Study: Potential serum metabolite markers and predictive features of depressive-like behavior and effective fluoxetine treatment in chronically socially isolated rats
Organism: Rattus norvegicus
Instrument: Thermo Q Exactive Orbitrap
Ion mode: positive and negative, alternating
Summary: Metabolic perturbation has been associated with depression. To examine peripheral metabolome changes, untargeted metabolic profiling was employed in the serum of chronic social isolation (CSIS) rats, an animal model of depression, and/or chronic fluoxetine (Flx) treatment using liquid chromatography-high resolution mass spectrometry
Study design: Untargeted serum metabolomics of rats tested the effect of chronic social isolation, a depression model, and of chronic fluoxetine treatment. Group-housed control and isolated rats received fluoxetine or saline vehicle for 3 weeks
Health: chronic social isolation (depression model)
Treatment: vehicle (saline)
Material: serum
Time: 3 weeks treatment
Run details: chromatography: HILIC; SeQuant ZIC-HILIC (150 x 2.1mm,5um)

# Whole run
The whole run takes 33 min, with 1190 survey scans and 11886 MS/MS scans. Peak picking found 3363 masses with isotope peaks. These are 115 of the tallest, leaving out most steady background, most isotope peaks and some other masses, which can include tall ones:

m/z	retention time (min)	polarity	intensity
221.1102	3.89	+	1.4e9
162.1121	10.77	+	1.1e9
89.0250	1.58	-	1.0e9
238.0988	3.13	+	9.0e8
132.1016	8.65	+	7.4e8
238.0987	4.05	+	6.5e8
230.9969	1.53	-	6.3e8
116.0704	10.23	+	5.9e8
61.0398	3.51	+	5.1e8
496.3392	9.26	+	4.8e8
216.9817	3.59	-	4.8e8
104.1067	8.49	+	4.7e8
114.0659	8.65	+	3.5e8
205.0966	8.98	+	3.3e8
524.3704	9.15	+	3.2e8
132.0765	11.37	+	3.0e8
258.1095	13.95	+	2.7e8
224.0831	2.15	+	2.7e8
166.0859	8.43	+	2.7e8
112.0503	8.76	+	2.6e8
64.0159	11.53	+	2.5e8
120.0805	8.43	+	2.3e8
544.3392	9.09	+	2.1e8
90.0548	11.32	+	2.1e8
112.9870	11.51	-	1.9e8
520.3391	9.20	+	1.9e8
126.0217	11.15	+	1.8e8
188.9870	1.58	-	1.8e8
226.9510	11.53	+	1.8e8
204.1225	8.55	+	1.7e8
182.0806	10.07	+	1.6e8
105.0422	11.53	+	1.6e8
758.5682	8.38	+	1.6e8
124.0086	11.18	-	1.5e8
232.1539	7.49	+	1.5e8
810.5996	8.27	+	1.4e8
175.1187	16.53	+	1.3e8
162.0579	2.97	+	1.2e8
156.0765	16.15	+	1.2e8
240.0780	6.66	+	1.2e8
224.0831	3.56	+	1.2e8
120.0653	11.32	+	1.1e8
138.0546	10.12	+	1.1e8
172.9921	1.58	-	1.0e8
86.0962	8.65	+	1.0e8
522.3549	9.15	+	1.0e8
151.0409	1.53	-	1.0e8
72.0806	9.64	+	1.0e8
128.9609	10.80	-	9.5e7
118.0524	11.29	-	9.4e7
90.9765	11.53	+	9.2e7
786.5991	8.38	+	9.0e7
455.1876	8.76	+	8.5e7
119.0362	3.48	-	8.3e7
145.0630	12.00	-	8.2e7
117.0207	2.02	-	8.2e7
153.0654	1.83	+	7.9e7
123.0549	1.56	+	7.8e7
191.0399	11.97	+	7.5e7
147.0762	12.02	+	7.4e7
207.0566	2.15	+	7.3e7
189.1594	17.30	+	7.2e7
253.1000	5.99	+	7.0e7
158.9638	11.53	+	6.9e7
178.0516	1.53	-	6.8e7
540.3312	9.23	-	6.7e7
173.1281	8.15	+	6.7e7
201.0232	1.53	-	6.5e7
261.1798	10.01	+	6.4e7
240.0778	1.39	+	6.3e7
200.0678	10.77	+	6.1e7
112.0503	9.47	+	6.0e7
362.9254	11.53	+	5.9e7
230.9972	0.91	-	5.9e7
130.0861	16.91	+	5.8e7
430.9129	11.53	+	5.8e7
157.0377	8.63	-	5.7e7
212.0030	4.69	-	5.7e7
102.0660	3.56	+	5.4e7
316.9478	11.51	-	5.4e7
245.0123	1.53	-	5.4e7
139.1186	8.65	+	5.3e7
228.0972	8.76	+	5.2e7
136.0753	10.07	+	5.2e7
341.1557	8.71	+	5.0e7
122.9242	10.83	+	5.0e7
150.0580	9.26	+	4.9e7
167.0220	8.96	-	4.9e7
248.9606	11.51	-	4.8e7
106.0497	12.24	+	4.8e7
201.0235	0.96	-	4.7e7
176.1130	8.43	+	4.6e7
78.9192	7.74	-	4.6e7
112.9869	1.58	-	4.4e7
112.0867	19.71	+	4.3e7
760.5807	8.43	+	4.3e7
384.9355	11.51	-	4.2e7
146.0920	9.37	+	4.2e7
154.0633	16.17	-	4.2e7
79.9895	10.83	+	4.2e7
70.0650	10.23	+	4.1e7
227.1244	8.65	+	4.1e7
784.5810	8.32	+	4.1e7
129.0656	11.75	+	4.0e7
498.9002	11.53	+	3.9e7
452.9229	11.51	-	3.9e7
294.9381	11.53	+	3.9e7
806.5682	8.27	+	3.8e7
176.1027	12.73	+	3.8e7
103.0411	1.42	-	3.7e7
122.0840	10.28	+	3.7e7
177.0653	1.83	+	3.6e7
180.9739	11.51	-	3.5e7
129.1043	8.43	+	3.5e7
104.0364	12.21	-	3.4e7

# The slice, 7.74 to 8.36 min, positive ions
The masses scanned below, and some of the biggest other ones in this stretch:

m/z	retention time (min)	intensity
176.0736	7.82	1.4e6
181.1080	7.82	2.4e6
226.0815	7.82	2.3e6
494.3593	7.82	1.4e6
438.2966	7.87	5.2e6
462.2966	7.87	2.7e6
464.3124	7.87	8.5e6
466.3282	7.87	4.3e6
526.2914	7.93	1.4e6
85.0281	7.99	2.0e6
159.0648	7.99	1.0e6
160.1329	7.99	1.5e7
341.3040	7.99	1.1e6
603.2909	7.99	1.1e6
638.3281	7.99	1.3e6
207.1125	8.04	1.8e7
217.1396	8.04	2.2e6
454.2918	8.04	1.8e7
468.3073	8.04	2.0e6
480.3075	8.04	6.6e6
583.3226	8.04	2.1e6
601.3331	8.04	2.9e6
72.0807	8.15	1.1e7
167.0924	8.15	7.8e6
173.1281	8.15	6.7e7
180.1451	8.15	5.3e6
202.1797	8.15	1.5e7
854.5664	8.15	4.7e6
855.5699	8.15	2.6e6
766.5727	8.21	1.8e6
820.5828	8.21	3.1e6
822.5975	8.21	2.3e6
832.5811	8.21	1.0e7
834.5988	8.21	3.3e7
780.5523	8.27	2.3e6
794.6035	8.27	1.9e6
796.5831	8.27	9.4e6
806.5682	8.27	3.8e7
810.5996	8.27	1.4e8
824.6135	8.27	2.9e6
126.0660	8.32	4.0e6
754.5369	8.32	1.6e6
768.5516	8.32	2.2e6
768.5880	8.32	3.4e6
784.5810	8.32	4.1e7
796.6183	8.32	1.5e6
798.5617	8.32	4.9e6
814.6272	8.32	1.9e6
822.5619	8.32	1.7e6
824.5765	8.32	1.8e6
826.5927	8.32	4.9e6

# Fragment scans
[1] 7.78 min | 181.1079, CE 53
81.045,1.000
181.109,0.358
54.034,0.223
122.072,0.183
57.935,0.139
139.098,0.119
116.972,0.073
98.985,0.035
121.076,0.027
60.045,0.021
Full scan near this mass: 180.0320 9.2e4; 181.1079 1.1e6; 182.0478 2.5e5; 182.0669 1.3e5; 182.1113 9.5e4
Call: The ion is C8H13N4O+. Confidence 0.99. Likely class: Diazines.
Annotated peaks:
- 54.034 C3H4N+
- 81.045 C4H5N2+
- 122.072 C6H8N3+ (loss of C2H5NO)
- 139.098 C6H11N4+ (loss of C2H2O)
- 181.109 C8H13N4O+ precursor

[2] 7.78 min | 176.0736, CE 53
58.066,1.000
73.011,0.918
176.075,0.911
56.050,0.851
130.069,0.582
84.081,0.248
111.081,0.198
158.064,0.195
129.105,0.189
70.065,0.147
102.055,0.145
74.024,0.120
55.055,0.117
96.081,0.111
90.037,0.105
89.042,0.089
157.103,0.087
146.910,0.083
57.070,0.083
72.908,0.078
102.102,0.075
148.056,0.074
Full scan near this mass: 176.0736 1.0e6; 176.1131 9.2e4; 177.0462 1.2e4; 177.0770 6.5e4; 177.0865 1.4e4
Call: Likely formula C7H13NO2S ([M+H]+, ion C7H14NO2S+). Confidence 0.76. Likely class: Carboxylic acids and derivatives.
Annotated peaks:
- 55.055 C4H7+
- 56.050 C3H6N+
- 57.070 C4H9+
- 58.066 C3H8N+
- 70.065 C4H8N+
- 73.011 C3H5S+
- 74.024 C2H4NO2+
- 84.081 C5H10N+ (loss of C2H4O2S)
- 89.042 C4H9S+ (loss of C3H5NO2)
- 90.037 C3H8NS+ (loss of C4H6O2)
- 96.081 C6H10N+ (loss of CH4O2S)
- 102.055 C4H8NO2+ (loss of C3H6S)
- 111.081 C7H11O+ (loss of H3NOS)
- 130.069 C6H12NS+ (loss of CH2O2)
- 158.064 C7H12NOS+ (loss of H2O)
- 176.075 C7H14NO2S+ precursor
Structure candidates for C7H13NO2S [M+H]+, most likely first:
- 2,2-dimethyl-1,3-thiazinane-4-carboxylic acid, CC1(C)NC(C(=O)O)CCS1, p=40%
- 2-ethyl-1,3-thiazinane-4-carboxylic acid, CCC1NC(C(=O)O)CCS1, p=20%
- not listed, p=40%

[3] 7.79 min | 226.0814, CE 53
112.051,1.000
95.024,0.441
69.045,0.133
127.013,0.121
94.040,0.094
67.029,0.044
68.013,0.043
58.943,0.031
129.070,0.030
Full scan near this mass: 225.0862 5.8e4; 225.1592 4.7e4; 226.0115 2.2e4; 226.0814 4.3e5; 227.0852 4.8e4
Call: The ion is C9H12N3O4+. Confidence 1.00. Likely class: Diazines.
Annotated peaks:
- 67.029 C3H3N2+
- 68.013 C3H2NO+
- 69.045 C3H5N2+
- 94.040 C4H4N3+
- 95.024 C4H3N2O+
- 112.051 C4H6N3O+
Structure candidates for C9H11N3O4 [M+H]+, most likely first:
- 3'-deoxy-3',4'-didehydro-cytidine, Nc1ccn(C2OC(CO)=CC2O)c(=O)n1, p=16%
- Ancitabine, N=c1ccn2c(n1)OC1C(O)C(CO)OC12, p=15%
- Nc1ccn(C2CC(O)C(C=O)O2)c(=O)n1, p=11%
- not listed, p=58%

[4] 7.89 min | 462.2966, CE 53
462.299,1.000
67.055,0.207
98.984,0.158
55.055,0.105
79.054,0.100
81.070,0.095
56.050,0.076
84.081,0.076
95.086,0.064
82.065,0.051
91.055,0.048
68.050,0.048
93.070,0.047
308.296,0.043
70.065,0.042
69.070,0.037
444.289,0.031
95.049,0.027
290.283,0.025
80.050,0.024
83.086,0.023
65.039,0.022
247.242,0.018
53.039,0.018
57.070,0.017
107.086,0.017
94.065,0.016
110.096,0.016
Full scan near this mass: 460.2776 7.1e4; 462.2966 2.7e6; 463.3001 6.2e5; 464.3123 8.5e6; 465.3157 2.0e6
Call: Best ion formula, uncertain: C23H45NO6P+. Another ion of the same compound would help confirm this. Confidence 0.88.
Annotated peaks:
- 53.039 C4H5+
- 55.055 C4H7+
- 56.050 C3H6N+
- 57.070 C4H9+
- 65.039 C5H5+
- 67.055 C5H7+
- 68.050 C4H6N+
- 69.070 C5H9+
- 70.065 C4H8N+
- 79.054 C6H7+
- 80.050 C5H6N+
- 81.070 C6H9+
- 82.065 C5H8N+
- 83.086 C6H11+
- 84.081 C5H10N+
- 91.055 C7H7+
- 93.070 C7H9+
- 94.065 C6H8N+
- 95.049 C6H7O+
- 95.086 C7H11+
- 98.984 H4O4P+
- 107.086 C8H11+
- 110.096 C7H12N+
- 247.242 C18H31+
- 308.296 C20H38NO+
- 444.289 C23H43NO5P+ (loss of H2O)
- 462.299 C23H45NO6P+ precursor

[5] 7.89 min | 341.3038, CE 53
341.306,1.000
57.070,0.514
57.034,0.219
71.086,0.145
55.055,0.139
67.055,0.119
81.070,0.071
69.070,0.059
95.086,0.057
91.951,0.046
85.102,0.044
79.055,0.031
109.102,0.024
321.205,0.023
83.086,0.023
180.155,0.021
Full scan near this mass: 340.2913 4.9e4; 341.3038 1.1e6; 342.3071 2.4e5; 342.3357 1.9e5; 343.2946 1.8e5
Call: The ion is C21H41O3+. Confidence 1.00.
Annotated peaks:
- 55.055 C4H7+
- 57.034 C3H5O+
- 57.070 C4H9+
- 67.055 C5H7+
- 69.070 C5H9+
- 71.086 C5H11+
- 79.055 C6H7+
- 81.070 C6H9+
- 83.086 C6H11+
- 85.102 C6H13+
- 95.086 C7H11+
- 109.102 C8H13+
- 341.306 C21H41O3+ precursor

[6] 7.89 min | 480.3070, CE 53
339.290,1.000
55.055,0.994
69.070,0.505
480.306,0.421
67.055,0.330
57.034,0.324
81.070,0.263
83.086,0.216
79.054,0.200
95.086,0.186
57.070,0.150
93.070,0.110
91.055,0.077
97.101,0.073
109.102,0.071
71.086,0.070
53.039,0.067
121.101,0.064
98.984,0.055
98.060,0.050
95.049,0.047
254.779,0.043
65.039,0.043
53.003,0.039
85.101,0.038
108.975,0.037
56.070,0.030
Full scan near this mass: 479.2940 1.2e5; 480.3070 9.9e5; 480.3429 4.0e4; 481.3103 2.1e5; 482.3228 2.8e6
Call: LPE 18:1, C23H46NO7P, [M+H]+; lysophosphatidylethanolamine by its class-specific fragments.
Annotated peaks:
- 53.039 C4H5+
- 55.055 C4H7+
- 57.034 C3H5O+
- 57.070 C4H9+
- 65.039 C5H5+
- 67.055 C5H7+
- 69.070 C5H9+
- 71.086 C5H11+
- 79.054 C6H7+
- 81.070 C6H9+
- 83.086 C6H11+
- 91.055 C7H7+
- 93.070 C7H9+
- 95.049 C6H7O+
- 95.086 C7H11+
- 97.101 C7H13+
- 98.060 C5H8NO+
- 98.984 H4O4P+
- 109.102 C8H13+
- 121.101 C9H13+
- 339.290 C21H39O3+
- 480.306 C23H47NO7P+ precursor

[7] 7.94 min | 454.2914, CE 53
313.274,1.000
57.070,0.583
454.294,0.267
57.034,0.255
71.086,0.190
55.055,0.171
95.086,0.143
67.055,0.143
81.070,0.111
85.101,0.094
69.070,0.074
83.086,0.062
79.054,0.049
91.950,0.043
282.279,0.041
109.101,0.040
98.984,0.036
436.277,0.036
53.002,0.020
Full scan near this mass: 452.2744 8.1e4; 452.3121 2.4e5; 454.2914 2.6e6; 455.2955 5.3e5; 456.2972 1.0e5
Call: lysophosphatidylethanolamine; LPE 16:0; C21H44NO7P; [M+H]+.
Annotated peaks:
- 55.055 C4H7+
- 57.034 C3H5O+
- 57.070 C4H9+
- 67.055 C5H7+
- 69.070 C5H9+
- 71.086 C5H11+
- 79.054 C6H7+
- 81.070 C6H9+
- 83.086 C6H11+
- 85.101 C6H13+
- 95.086 C7H11+
- 109.101 C8H13+
- 282.279 C18H36NO+
- 313.274 C19H37O3+
- 454.294 C21H45NO7P+ precursor

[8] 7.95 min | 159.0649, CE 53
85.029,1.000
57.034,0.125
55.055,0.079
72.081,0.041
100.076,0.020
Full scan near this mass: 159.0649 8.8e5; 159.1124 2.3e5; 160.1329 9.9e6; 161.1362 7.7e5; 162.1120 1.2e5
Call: The ion is C7H11O4+. Confidence 0.98.
Annotated peaks:
- 55.055 C4H7+
- 57.034 C3H5O+
- 85.029 C4H5O2+ (loss of C3H6O2)

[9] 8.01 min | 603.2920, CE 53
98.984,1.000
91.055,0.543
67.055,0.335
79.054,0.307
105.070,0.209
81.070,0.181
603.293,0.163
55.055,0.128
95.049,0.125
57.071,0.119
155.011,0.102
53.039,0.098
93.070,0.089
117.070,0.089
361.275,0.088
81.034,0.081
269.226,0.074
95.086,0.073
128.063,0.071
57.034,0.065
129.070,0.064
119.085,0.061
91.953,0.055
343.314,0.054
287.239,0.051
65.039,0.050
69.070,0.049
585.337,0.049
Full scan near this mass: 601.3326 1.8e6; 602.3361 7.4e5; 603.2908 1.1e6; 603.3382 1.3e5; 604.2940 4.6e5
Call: Tentatively the lipid LPI 20:4 (C29H49O12P, [M+H-H2O]+). Confidence 0.52.
Annotated peaks:
- 53.039 C4H5+
- 55.055 C4H7+
- 57.034 C3H5O+
- 57.071 C4H9+
- 65.039 C5H5+
- 67.055 C5H7+
- 69.070 C5H9+
- 79.054 C6H7+
- 81.034 C5H5O+
- 81.070 C6H9+
- 91.055 C7H7+
- 93.070 C7H9+
- 95.049 C6H7O+
- 95.086 C7H11+
- 98.984 H4O4P+
- 105.070 C8H9+
- 117.070 C9H9+
- 119.085 C9H11+
- 129.070 C10H9+
- 155.011 C3H8O5P+
- 269.226 C20H29+
- 361.275 C23H37O3+
- 603.293 C29H48O11P+ precursor

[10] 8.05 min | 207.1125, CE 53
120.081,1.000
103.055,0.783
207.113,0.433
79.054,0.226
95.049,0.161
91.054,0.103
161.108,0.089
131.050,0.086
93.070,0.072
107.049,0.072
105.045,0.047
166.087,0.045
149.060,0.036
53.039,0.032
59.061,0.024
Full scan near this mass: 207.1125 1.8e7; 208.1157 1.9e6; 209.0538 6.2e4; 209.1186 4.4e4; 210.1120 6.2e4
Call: Likely formula C11H14N2O2 ([M+H]+, ion C11H15N2O2+). Confidence 1.00. Likely class: Carboxylic acids and derivatives.
Annotated peaks:
- 79.054 C6H7+
- 91.054 C7H7+
- 93.070 C7H9+
- 95.049 C6H7O+
- 103.055 C8H7+
- 105.045 C6H5N2+
- 107.049 C7H7O+
- 120.081 C8H10N+ (loss of C3H5NO2)
- 131.050 C9H7O+ (loss of C2H8N2O)
- 161.108 C10H13N2+ (loss of CH2O2)
- 166.087 C9H12NO2+ (loss of C2H3N)
- 207.113 C11H15N2O2+ precursor
Structure candidates for C11H14N2O2 [M+H]+, most likely first:
- CC(N)=NC(Cc1ccccc1)C(=O)O (in silico), p=17%
- not listed, p=83%

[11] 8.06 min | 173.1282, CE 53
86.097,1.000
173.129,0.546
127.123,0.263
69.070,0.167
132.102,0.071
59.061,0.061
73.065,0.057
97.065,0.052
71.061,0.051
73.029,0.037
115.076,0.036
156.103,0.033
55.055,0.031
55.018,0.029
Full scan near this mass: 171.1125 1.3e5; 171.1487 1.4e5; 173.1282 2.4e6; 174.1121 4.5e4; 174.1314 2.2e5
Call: Likely formula C8H16N2O2 ([M+H]+, ion C8H17N2O2+). Confidence 0.99. Likely class: Carboxylic acids and derivatives.
Annotated peaks:
- 59.061 C2H7N2+
- 69.070 C5H9+
- 71.061 C3H7N2+
- 73.065 C4H9O+
- 86.097 C5H12N+ (loss of C3H5NO2)
- 97.065 C6H9O+ (loss of C2H8N2O)
- 127.123 C7H15N2+ (loss of CH2O2)
- 132.102 C6H14NO2+ (loss of C2H3N)
- 173.129 C8H17N2O2+ precursor
Structure candidates for C8H16N2O2 [M+H]+, most likely first:
- CC(N)=NC(CC(C)C)C(=O)O (in silico), p=13%
- not listed, p=87%

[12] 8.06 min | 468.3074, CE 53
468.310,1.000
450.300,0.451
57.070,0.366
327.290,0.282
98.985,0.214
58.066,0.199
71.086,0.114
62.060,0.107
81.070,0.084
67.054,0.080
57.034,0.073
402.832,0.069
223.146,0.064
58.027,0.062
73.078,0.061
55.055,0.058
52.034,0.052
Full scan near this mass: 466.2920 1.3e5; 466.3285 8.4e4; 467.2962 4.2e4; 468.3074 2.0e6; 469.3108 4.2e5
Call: Fragments are those of a lysophosphatidylethanolamine. Mass fits LPE 17:0, C22H46NO7P, as [M+H]+. Branching and the place of the chain on the backbone are not determined.
Annotated peaks:
- 55.055 C4H7+
- 57.034 C3H5O+
- 57.070 C4H9+
- 58.066 C3H8N+
- 62.060 C2H8NO+
- 67.054 C5H7+
- 71.086 C5H11+
- 81.070 C6H9+
- 98.985 H4O4P+
- 223.146 C10H24O3P+
- 327.290 C20H39O3+
- 450.300 C22H45NO6P+ (loss of H2O)
- 468.310 C22H47NO7P+ precursor

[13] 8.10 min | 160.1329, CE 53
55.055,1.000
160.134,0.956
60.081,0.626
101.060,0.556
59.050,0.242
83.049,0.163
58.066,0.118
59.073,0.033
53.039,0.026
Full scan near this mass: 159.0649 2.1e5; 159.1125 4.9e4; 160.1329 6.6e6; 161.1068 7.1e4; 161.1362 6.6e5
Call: The ion is C8H18NO2+. Confidence 1.00.
Annotated peaks:
- 55.055 C4H7+
- 58.066 C3H8N+
- 59.050 C3H7O+
- 60.081 C3H10N+
- 83.049 C5H7O+
- 101.060 C5H9O2+ (loss of C3H9N)
- 160.134 C8H18NO2+ precursor

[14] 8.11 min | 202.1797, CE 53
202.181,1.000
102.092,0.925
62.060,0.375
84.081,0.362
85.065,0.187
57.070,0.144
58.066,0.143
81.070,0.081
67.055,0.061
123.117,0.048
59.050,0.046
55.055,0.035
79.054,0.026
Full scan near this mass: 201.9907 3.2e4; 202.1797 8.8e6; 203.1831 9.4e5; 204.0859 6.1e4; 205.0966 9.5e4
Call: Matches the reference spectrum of 4-Hydroxy-1-(2-hydroxyethyl)-2,2,6,6-tetramethylpiperidine. Formula C11H23NO2, ion [M+H]+, structure CC1(C)CC(O)CC(C)(C)N1CCO.
Annotated peaks:
- 55.055 C4H7+
- 57.070 C4H9+
- 58.066 C3H8N+
- 59.050 C3H7O+
- 62.060 C2H8NO+
- 67.055 C5H7+
- 81.070 C6H9+
- 84.081 C5H10N+ tetrahydropyridinium (piperidine type)
- 85.065 C5H9O+
- 102.092 C5H12NO+
- 123.117 C9H15+
- 202.181 C11H24NO2+ precursor

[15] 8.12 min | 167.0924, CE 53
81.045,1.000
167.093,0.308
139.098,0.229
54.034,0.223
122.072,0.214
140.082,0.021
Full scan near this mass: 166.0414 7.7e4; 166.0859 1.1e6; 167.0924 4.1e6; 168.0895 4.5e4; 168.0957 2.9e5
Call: The ion is C7H11N4O+. Confidence 0.99. Likely class: Diazines.
Annotated peaks:
- 54.034 C3H4N+
- 81.045 C4H5N2+ (loss of C3H6N2O)
- 122.072 C6H8N3+ (loss of CH3NO)
- 139.098 C6H11N4+ (loss of CO)
- 167.093 C7H11N4O+ precursor

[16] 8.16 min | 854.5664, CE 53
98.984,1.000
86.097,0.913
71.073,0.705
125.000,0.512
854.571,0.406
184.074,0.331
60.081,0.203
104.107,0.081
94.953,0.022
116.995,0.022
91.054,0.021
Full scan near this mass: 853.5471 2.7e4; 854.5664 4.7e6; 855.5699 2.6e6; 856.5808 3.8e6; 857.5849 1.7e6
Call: Lipid PC 42:10 (C50H80NO8P, [M+H]+); chains and positions are not fixed. Confidence 0.94.
Annotated peaks:
- 60.081 C3H10N+
- 86.097 C5H12N+
- 98.984 H4O4P+
- 104.107 C5H14NO+
- 125.000 C2H6O4P+
- 184.074 C5H15NO4P+
- 854.571 C50H81NO8P+ precursor

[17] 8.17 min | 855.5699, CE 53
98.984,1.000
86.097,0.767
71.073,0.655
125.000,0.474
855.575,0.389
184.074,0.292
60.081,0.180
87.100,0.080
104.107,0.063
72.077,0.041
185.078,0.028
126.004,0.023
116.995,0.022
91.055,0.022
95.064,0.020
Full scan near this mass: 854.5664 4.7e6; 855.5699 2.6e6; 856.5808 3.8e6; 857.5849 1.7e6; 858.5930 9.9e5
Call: Probably PC 42:10, C50H80NO8P, as [M+H]+. What was isolated is the M+1 isotope of that ion. Confidence 0.88.

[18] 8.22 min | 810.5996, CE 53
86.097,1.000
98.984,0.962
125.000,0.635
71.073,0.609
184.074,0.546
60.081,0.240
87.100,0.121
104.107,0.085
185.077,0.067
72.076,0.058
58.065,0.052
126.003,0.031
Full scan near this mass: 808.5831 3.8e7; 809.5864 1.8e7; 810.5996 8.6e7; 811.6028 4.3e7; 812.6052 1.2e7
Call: Lipid: PC 38:4 (C46H84NO8P, [M+H]+).
Annotated peaks:
- 58.065 C3H8N+
- 60.081 C3H10N+
- 86.097 C5H12N+
- 98.984 H4O4P+
- 104.107 C5H14NO+
- 125.000 C2H6O4P+
- 184.074 C5H15NO4P+

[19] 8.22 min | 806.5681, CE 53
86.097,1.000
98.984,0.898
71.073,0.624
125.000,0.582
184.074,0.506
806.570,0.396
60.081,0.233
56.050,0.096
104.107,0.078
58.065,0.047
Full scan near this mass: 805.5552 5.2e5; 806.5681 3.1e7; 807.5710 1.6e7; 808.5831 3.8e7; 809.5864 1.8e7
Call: [M+H]+ of PC 38:6, C46H80NO8P (rule-based lipid annotation).
Annotated peaks:
- 56.050 C3H6N+
- 58.065 C3H8N+
- 60.081 C3H10N+
- 86.097 C5H12N+
- 98.984 H4O4P+
- 104.107 C5H14NO+
- 125.000 C2H6O4P+
- 184.074 C5H15NO4P+
- 806.570 C46H81NO8P+ precursor

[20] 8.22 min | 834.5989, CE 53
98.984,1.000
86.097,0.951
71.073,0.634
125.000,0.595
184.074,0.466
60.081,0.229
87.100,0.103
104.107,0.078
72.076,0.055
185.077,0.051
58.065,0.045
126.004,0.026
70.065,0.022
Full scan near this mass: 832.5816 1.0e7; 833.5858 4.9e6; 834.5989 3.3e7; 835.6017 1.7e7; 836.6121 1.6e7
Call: Lipid PC 40:6 (C48H84NO8P, [M+H]+); chains and positions are not fixed. Confidence 0.95.
Annotated peaks:
- 58.065 C3H8N+
- 60.081 C3H10N+
- 86.097 C5H12N+
- 98.984 H4O4P+
- 104.107 C5H14NO+
- 125.000 C2H6O4P+
- 184.074 C5H15NO4P+

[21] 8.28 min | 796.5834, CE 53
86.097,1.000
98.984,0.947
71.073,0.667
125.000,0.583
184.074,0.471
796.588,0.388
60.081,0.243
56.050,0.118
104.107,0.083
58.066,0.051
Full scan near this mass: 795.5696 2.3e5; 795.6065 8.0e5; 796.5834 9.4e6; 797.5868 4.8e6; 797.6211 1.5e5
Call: Best ion formula, uncertain: C45H83NO8P+.
Annotated peaks:
- 56.050 C3H6N+
- 58.066 C3H8N+
- 60.081 C3H10N+
- 86.097 C5H12N+
- 98.984 H4O4P+
- 104.107 C5H14NO+
- 125.000 C2H6O4P+
- 184.074 C5H15NO4P+
- 796.588 C45H83NO8P+ precursor

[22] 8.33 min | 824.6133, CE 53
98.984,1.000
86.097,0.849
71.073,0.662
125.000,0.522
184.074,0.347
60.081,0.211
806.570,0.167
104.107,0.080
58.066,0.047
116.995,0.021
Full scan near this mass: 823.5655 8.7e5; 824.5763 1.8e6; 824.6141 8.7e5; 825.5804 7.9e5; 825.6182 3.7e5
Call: Likely formula C47H86NO8P ([M+H]+, ion C47H87NO8P+). Confidence 0.92. Likely class: Glycerophospholipids.
Annotated peaks:
- 58.066 C3H8N+
- 60.081 C3H10N+
- 86.097 C5H12N+
- 98.984 H4O4P+
- 104.107 C5H14NO+
- 125.000 C2H6O4P+
- 184.074 C5H15NO4P+

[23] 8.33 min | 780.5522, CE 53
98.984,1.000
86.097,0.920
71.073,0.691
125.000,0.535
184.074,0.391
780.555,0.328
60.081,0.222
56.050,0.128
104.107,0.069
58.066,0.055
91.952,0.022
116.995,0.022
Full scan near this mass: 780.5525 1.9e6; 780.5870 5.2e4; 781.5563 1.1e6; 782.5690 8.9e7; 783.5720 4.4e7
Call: The ion is C44H79NO8P+. Confidence 0.99. Likely class: Glycerophospholipids.
Annotated peaks:
- 56.050 C3H6N+
- 58.066 C3H8N+
- 60.081 C3H10N+
- 86.097 C5H12N+
- 98.984 H4O4P+
- 104.107 C5H14NO+
- 125.000 C2H6O4P+
- 184.074 C5H15NO4P+
- 780.555 C44H79NO8P+ precursor

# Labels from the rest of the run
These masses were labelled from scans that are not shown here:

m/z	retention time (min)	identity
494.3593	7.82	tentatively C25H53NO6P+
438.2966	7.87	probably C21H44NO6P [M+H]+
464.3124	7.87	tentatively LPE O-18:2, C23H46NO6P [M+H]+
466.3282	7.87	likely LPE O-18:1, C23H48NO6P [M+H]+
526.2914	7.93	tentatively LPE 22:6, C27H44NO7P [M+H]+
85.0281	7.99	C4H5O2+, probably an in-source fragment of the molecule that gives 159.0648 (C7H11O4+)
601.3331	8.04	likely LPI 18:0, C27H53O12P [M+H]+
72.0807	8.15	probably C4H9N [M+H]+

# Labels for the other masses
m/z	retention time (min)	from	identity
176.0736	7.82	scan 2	probably C7H13NO2S [M+H]+
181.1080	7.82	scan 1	C8H13N4O+
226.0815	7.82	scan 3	C9H12N3O4+
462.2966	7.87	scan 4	tentatively C23H45NO6P+
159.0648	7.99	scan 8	C7H11O4+
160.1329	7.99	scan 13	C8H18NO2+
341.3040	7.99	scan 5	C21H41O3+
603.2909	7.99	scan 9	tentatively LPI 20:4, C29H49O12P [M+H-H2O]+
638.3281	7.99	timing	probably [M+NH4]+ of the molecule that gives 603.2909 (tentatively LPI 20:4)
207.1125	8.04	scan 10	probably C11H14N2O2 [M+H]+
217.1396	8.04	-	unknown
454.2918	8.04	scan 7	LPE 16:0, C21H44NO7P [M+H]+
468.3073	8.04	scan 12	LPE 17:0, C22H46NO7P [M+H]+
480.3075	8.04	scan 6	LPE 18:1, C23H46NO7P [M+H]+
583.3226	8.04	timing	probably [M+H-H2O]+ of the molecule that gives 601.3331 (likely LPI 18:0)
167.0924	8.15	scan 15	C7H11N4O+
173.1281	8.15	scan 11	probably C8H16N2O2 [M+H]+
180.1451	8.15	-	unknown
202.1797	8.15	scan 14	putatively 4-Hydroxy-1-(2-hydroxyethyl)-2,2,6,6-tetramethylpiperidine, C11H23NO2 [M+H]+, usually a lab contaminant
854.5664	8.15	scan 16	PC 42:10, C50H80NO8P [M+H]+
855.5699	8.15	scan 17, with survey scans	probably an isotope peak of 854.5664
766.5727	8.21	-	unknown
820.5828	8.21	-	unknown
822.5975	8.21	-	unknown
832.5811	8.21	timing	probably [M+Na]+ of the molecule that gives 810.5996 (PC 38:4)
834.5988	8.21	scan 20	PC 40:6, C48H84NO8P [M+H]+
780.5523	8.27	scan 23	C44H79NO8P+
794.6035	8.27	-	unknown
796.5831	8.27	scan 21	tentatively C45H83NO8P+
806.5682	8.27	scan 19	PC 38:6, C46H80NO8P [M+H]+
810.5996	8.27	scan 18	PC 38:4, C46H84NO8P [M+H]+
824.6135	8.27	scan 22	probably C47H86NO8P [M+H]+
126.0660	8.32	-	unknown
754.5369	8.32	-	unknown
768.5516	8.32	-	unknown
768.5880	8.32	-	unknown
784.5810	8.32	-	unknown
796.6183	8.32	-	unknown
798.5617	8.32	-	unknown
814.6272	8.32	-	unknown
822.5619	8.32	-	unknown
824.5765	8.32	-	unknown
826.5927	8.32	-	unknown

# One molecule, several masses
- At 7.99 min, 2 masses probably come from one molecule, tentatively LPI 20:4 (C29H49O12P): 603.2909 [M+H-H2O]+ and 638.3281 [M+NH4]+.
- At 8.04 min, 2 masses probably come from one molecule, likely LPI 18:0 (C27H53O12P): 601.3331 [M+H]+ and 583.3226 [M+H-H2O]+.
- At 8.27 min, 2 masses probably come from one molecule, PC 38:4 (C46H84NO8P): 810.5996 [M+H]+ and 832.5811 [M+Na]+.